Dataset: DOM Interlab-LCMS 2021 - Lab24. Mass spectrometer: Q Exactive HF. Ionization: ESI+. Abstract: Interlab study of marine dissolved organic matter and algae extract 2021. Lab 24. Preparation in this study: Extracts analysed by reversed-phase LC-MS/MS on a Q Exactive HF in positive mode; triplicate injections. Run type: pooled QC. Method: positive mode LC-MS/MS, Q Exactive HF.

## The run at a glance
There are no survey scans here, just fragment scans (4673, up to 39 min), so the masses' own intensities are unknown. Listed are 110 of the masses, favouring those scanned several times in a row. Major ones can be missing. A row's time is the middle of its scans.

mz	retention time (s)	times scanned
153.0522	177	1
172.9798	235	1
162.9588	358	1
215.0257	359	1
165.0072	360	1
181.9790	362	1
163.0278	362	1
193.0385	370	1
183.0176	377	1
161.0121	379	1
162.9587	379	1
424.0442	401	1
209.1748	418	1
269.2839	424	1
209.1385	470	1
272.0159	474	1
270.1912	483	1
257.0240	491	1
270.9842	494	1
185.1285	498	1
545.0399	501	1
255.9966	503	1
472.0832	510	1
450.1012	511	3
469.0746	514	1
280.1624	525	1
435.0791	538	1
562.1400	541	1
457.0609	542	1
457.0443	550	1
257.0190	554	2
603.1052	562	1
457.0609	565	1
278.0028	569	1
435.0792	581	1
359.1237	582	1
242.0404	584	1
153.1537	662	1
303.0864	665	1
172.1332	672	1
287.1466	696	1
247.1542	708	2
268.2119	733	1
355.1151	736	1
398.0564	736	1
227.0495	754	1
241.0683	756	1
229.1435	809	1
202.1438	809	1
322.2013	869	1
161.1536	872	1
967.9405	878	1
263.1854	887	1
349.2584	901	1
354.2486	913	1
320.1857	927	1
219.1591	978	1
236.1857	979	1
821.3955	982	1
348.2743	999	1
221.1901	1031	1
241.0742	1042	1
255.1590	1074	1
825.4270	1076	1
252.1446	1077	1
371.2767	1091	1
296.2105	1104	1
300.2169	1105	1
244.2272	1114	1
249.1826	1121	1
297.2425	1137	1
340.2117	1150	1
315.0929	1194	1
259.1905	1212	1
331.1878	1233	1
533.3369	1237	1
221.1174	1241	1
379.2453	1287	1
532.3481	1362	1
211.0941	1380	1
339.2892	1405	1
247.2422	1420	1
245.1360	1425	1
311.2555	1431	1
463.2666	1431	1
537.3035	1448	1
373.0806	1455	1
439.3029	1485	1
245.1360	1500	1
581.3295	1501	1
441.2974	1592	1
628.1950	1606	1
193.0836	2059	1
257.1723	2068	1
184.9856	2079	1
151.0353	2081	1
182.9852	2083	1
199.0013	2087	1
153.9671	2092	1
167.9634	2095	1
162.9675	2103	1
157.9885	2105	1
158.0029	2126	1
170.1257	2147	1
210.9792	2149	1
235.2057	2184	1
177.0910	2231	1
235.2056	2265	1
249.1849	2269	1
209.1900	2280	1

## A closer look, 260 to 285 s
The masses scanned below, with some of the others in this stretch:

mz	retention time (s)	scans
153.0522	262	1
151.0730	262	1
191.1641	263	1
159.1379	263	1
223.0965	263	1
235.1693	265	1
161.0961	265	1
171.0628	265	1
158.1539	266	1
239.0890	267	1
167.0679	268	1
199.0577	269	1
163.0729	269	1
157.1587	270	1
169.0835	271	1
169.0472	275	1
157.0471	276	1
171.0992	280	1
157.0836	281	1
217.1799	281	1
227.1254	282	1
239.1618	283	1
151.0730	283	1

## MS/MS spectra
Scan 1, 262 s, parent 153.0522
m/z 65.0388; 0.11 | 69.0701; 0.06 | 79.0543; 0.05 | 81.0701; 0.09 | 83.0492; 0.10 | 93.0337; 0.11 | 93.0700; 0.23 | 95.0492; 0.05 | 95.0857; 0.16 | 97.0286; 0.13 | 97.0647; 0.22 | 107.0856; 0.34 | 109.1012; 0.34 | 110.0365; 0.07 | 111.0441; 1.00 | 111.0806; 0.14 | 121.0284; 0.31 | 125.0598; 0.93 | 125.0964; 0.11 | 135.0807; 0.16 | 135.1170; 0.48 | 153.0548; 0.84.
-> Composition C8H9O3+; not identified further.
Assigned peaks:
  65.0388 C5H5+ (loss of C3H4O3)
  69.0701 C5H9+ (loss of C3O3)
  79.0543 C6H7+ (loss of C2H2O3)
  81.0701 C6H9+ (loss of C2O3)
  83.0492 C5H7O+ (loss of C3H2O2)
  93.0337 C6H5O+ (loss of C2H4O2)
  95.0492 C6H7O+ (loss of C2H2O2)
  97.0286 C5H5O2+ (loss of C3H4O)
  97.0647 C6H9O+ (loss of C2O2)
  111.0441 C6H7O2+ (loss of C2H2O)
  121.0284 C7H5O2+ (loss of CH4O)
  125.0598 C7H9O2+ (loss of CO)
  153.0548 C8H9O3+ precursor

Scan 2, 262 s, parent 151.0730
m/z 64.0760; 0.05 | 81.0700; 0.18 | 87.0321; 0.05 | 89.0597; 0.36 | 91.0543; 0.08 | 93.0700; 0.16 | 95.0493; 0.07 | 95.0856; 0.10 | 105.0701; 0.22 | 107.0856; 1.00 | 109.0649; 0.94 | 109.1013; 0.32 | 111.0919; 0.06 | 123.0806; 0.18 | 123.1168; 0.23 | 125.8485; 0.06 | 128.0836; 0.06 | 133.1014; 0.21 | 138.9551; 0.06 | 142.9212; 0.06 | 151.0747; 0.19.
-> C9H11O2+; most likely C9H10O2 as [M+H]+. No structure assigned.
Assigned peaks:
  81.0700 C6H9+ (loss of C3H2O2)
  91.0543 C7H7+ (loss of C2H4O2)
  93.0700 C7H9+ (loss of C2H2O2)
  95.0493 C6H7O+ (loss of C3H4O)
  95.0856 C7H11+ (loss of C2O2)
  105.0701 C8H9+ (loss of CH2O2)
  107.0856 C8H11+ (loss of CO2)
  109.0649 C7H9O+ (loss of C2H2O)
  123.0806 C8H11O+ (loss of CO)
  151.0747 C9H11O2+ precursor

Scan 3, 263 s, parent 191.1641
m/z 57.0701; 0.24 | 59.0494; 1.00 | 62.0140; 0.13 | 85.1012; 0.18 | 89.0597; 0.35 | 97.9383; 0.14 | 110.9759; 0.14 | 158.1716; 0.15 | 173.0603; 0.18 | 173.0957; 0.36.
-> C10H23O3+; most likely C10H22O3 as [M+H]+. No structure assigned. A better scan would help confirm this.
Assigned peaks:
  57.0701 C4H9+ (loss of C6H14O3)
  59.0494 C3H7O+ (loss of C7H16O2)
  85.1012 C6H13+ (loss of C4H10O3)
  89.0597 C4H9O2+ (loss of C6H14O)

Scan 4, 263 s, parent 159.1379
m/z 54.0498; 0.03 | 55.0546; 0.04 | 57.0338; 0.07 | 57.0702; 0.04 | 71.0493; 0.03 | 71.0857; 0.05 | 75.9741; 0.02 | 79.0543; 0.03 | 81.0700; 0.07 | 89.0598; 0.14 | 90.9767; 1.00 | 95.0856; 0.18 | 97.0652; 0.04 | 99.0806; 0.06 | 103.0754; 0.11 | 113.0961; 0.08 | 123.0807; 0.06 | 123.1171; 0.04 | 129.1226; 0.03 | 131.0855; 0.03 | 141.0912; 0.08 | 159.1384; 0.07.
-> C9H19O2+; most likely C9H18O2 as [M+H]+. No structure assigned. Some main peaks are unassigned, so the spectrum may be mixed.

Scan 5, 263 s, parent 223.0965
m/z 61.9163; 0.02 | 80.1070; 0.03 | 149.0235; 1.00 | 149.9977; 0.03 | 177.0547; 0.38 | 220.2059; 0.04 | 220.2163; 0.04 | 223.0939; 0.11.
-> [M+H]+ of C12H14O4; best candidate, uncertain: Diethyl phthalate, CCOC(=O)c1ccccc1C(=O)OCC.
Ranked candidates for C12H14O4 [M+H]+:
  0.65 Diethyl phthalate, CCOC(=O)c1ccccc1C(=O)OCC
  0.35 not listed
Assigned peaks:
  149.0235 C8H5O3+ (loss of C4H10O)
  177.0547 C10H9O3+ (loss of C2H6O)

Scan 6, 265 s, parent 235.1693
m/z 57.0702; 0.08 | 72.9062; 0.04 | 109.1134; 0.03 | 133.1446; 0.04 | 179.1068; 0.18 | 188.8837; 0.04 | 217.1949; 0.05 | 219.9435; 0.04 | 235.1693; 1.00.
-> C15H23O2+; most likely C15H22O2 as [M+H]+. No structure assigned.
Ranked candidates for C15H22O2 [M+H]+:
  0.14 3,5-Di-tert-butylsalicylaldehyde, CC(C)(C)c1cc(C=O)c(O)c(C(C)(C)C)c1
  0.04 3,5-Ditert-butyl-4-hydroxybenzaldehyde, CC(C)(C)c1cc(C=O)cc(C(C)(C)C)c1O
  0.82 not listed
Assigned peaks:
  57.0702 C4H9+ (loss of C11H14O2)
  179.1068 C11H15O2+ (loss of C4H8)
  235.1693 C15H23O2+ precursor

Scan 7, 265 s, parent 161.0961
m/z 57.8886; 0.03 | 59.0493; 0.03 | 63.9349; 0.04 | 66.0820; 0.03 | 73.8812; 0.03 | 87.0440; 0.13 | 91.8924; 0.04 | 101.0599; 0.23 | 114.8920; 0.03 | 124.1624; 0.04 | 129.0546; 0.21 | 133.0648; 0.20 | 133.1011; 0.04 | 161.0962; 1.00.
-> Best ion formula, uncertain: C11H13O+. A better scan would help confirm this.

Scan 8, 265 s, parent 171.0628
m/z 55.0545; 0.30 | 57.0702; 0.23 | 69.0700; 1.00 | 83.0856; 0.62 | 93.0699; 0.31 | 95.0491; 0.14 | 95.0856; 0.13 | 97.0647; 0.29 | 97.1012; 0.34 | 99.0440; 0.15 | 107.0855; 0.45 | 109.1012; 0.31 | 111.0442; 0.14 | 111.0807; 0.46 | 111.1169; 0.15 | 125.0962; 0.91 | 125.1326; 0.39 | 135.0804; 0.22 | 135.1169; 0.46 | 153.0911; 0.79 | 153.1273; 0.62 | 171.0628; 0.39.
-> C6H12NaO4+; most likely C6H12O4 as [M+Na]+. No structure assigned.

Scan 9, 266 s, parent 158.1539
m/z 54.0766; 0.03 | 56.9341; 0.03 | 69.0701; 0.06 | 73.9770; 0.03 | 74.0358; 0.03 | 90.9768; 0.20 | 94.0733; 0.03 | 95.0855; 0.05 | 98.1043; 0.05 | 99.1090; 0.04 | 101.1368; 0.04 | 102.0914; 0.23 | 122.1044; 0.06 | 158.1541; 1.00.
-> C9H20NO+; most likely C9H19NO as [M+H]+. No structure assigned.

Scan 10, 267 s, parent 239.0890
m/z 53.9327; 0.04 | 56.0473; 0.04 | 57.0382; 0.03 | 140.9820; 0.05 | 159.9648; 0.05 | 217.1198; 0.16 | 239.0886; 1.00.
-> Best ion formula, uncertain: C10H16NaO5+. Another ion of the same compound would help confirm this.

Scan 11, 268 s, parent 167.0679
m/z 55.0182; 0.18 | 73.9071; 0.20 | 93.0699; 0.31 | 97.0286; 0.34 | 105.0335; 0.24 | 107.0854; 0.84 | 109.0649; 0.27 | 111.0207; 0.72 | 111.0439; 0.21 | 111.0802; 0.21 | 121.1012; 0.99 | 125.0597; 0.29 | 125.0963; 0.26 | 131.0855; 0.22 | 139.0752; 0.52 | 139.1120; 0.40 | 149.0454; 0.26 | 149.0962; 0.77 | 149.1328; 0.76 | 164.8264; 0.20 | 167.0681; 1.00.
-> Best ion formula, uncertain: C7H12NaO3+. Another ion of the same compound would help confirm this.

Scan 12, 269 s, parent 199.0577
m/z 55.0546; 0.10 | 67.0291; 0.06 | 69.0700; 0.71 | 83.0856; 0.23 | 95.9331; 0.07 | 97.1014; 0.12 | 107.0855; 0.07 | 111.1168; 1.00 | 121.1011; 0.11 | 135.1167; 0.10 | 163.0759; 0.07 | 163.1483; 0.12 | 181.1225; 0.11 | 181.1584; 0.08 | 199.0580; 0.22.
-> Best ion formula, uncertain: C7H12NaO5+.

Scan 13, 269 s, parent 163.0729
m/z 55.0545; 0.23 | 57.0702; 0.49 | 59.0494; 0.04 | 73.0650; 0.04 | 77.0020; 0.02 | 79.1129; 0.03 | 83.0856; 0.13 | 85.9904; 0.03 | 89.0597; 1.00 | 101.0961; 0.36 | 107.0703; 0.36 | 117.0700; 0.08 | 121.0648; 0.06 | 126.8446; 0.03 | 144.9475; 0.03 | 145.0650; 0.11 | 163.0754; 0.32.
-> C10H11O2+; most likely C10H10O2 as [M+H]+. No structure assigned.

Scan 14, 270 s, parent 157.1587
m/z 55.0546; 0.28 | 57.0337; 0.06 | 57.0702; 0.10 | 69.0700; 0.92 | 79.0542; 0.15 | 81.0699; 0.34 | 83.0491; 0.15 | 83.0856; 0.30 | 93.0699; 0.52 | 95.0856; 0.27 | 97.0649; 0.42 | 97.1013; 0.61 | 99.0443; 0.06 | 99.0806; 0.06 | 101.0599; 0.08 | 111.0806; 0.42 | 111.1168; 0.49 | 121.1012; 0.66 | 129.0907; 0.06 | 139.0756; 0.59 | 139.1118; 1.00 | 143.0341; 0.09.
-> C10H21O+; most likely C10H20O as [M+H]+. No structure assigned.

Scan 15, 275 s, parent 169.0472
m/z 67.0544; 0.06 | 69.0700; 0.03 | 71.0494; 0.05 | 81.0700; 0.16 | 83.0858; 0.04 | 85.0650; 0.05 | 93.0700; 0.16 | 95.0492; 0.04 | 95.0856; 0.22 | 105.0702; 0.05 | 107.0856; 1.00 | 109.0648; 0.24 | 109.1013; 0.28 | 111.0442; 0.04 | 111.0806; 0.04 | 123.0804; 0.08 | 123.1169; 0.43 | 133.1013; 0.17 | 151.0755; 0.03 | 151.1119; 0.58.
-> Best ion formula, uncertain: C6H10NaO4+. A better scan would help confirm this. Some main peaks are unassigned, so the spectrum may be mixed.

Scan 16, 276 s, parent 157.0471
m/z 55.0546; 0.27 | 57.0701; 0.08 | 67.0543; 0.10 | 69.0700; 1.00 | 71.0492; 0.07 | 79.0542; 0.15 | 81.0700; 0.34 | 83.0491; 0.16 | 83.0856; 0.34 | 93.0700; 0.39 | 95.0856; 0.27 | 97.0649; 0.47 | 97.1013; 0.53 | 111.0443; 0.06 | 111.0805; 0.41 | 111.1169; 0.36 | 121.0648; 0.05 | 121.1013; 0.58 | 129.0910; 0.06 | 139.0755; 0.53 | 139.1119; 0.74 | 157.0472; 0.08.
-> Best ion formula, uncertain: C5H10NaO4+. Some main peaks are unassigned, so the spectrum may be mixed.

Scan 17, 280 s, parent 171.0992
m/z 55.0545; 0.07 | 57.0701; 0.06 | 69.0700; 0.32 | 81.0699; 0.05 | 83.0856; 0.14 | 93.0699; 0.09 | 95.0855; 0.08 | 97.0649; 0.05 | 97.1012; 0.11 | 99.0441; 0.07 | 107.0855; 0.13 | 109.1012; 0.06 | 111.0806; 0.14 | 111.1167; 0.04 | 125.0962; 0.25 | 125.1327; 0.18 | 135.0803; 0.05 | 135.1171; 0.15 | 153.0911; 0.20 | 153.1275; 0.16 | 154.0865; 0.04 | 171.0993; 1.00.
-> By mass alone: 99.0441 C5H7O2+, 97.0649 C6H9O+, 57.0701 C4H9+. No formula scored well. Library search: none.

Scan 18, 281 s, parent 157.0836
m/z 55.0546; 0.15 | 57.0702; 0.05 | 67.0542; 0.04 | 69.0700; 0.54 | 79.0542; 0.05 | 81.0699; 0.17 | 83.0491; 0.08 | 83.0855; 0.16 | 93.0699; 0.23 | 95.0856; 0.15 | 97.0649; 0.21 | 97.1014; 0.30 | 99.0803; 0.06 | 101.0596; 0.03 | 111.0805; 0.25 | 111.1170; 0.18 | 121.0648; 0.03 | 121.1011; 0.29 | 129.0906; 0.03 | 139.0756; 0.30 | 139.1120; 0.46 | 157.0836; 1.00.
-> C6H14NaO3+; most likely C6H14O3 as [M+Na]+. No structure assigned.

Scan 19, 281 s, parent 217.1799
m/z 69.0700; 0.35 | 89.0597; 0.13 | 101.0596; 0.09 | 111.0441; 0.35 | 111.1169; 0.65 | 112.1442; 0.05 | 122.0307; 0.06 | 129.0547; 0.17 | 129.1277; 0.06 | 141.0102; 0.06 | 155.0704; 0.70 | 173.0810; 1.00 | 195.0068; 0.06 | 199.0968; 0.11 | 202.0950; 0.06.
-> C12H25O3+; most likely C12H24O3 as [M+H]+. No structure assigned.

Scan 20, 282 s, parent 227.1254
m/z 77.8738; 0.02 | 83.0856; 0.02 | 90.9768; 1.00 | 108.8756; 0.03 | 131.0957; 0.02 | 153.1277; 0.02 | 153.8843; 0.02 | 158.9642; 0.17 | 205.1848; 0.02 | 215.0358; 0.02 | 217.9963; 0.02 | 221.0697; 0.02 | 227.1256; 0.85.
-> Composition C10H20NaO4+; not identified further. Another ion of the same compound would help confirm this. Some main peaks are unassigned, so the spectrum may be mixed.

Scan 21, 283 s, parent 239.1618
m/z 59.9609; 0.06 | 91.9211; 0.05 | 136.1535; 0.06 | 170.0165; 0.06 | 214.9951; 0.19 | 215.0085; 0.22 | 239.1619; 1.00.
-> Best ion formula, uncertain: C12H24NaO3+. Another ion of the same compound would help confirm this.

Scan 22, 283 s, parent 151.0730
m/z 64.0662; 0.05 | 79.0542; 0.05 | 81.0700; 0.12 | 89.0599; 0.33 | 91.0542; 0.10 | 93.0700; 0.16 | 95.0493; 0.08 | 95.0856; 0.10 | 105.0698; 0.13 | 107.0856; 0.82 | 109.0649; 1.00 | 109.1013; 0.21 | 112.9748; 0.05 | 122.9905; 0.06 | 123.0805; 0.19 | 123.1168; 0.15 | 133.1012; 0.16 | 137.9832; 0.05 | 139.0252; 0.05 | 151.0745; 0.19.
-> C9H11O2+; most likely C9H10O2 as [M+H]+. No structure assigned.
Assigned peaks:
  79.0542 C6H7+ (loss of C3H4O2)
  81.0700 C6H9+ (loss of C3H2O2)
  91.0542 C7H7+ (loss of C2H4O2)
  93.0700 C7H9+ (loss of C2H2O2)
  95.0493 C6H7O+ (loss of C3H4O)
  95.0856 C7H11+ (loss of C2O2)
  105.0698 C8H9+ (loss of CH2O2)
  107.0856 C8H11+ (loss of CO2)
  109.0649 C7H9O+ (loss of C2H2O)
  123.0805 C8H11O+ (loss of CO)
  151.0745 C9H11O2+ precursor

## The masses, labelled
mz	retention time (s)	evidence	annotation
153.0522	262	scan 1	C8H9O3+
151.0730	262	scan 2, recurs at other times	probably C9H10O2 [M+H]+ (perhaps background, or a peak's tail)
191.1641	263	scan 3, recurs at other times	probably C10H22O3 [M+H]+ (perhaps background, or a peak's tail)
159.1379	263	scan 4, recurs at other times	probably C9H18O2 [M+H]+ (the spectrum may be mixed) (perhaps background, or a peak's tail)
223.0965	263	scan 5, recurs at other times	tentatively Diethyl phthalate, C12H14O4 [M+H]+, usually a lab contaminant (perhaps background, or a peak's tail)
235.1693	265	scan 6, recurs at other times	probably C15H22O2 [M+H]+ (perhaps background, or a peak's tail)
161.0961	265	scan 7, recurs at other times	tentatively C11H13O+ (perhaps background, or a peak's tail)
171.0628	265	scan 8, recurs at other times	probably C6H12O4 [M+Na]+ (perhaps background, or a peak's tail)
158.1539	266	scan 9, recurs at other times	probably C9H19NO [M+H]+ (perhaps background, or a peak's tail)
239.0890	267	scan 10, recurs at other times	tentatively C10H16NaO5+ (perhaps background, or a peak's tail)
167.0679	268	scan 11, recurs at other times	tentatively C7H12NaO3+ (perhaps background, or a peak's tail)
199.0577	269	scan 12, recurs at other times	tentatively C7H12NaO5+ (perhaps background, or a peak's tail)
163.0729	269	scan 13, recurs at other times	probably C10H10O2 [M+H]+ (perhaps background, or a peak's tail)
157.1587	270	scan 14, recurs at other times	probably C10H20O [M+H]+ (perhaps background, or a peak's tail)
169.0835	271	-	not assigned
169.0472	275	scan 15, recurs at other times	tentatively C6H10NaO4+ (the spectrum may be mixed) (perhaps background, or a peak's tail)
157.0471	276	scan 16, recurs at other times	tentatively C5H10NaO4+ (the spectrum may be mixed) (perhaps background, or a peak's tail)
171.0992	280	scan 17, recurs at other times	not assigned (perhaps background, or a peak's tail)
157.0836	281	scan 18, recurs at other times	probably C6H14O3 [M+Na]+ (perhaps background, or a peak's tail)
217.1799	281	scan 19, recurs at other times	probably C12H24O3 [M+H]+ (perhaps background, or a peak's tail)
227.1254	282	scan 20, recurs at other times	probably C10H20NaO4+ (the spectrum may be mixed) (perhaps background, or a peak's tail)
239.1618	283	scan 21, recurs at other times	tentatively C12H24NaO3+ (perhaps background, or a peak's tail)
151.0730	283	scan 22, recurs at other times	probably C9H10O2 [M+H]+ (perhaps background, or a peak's tail)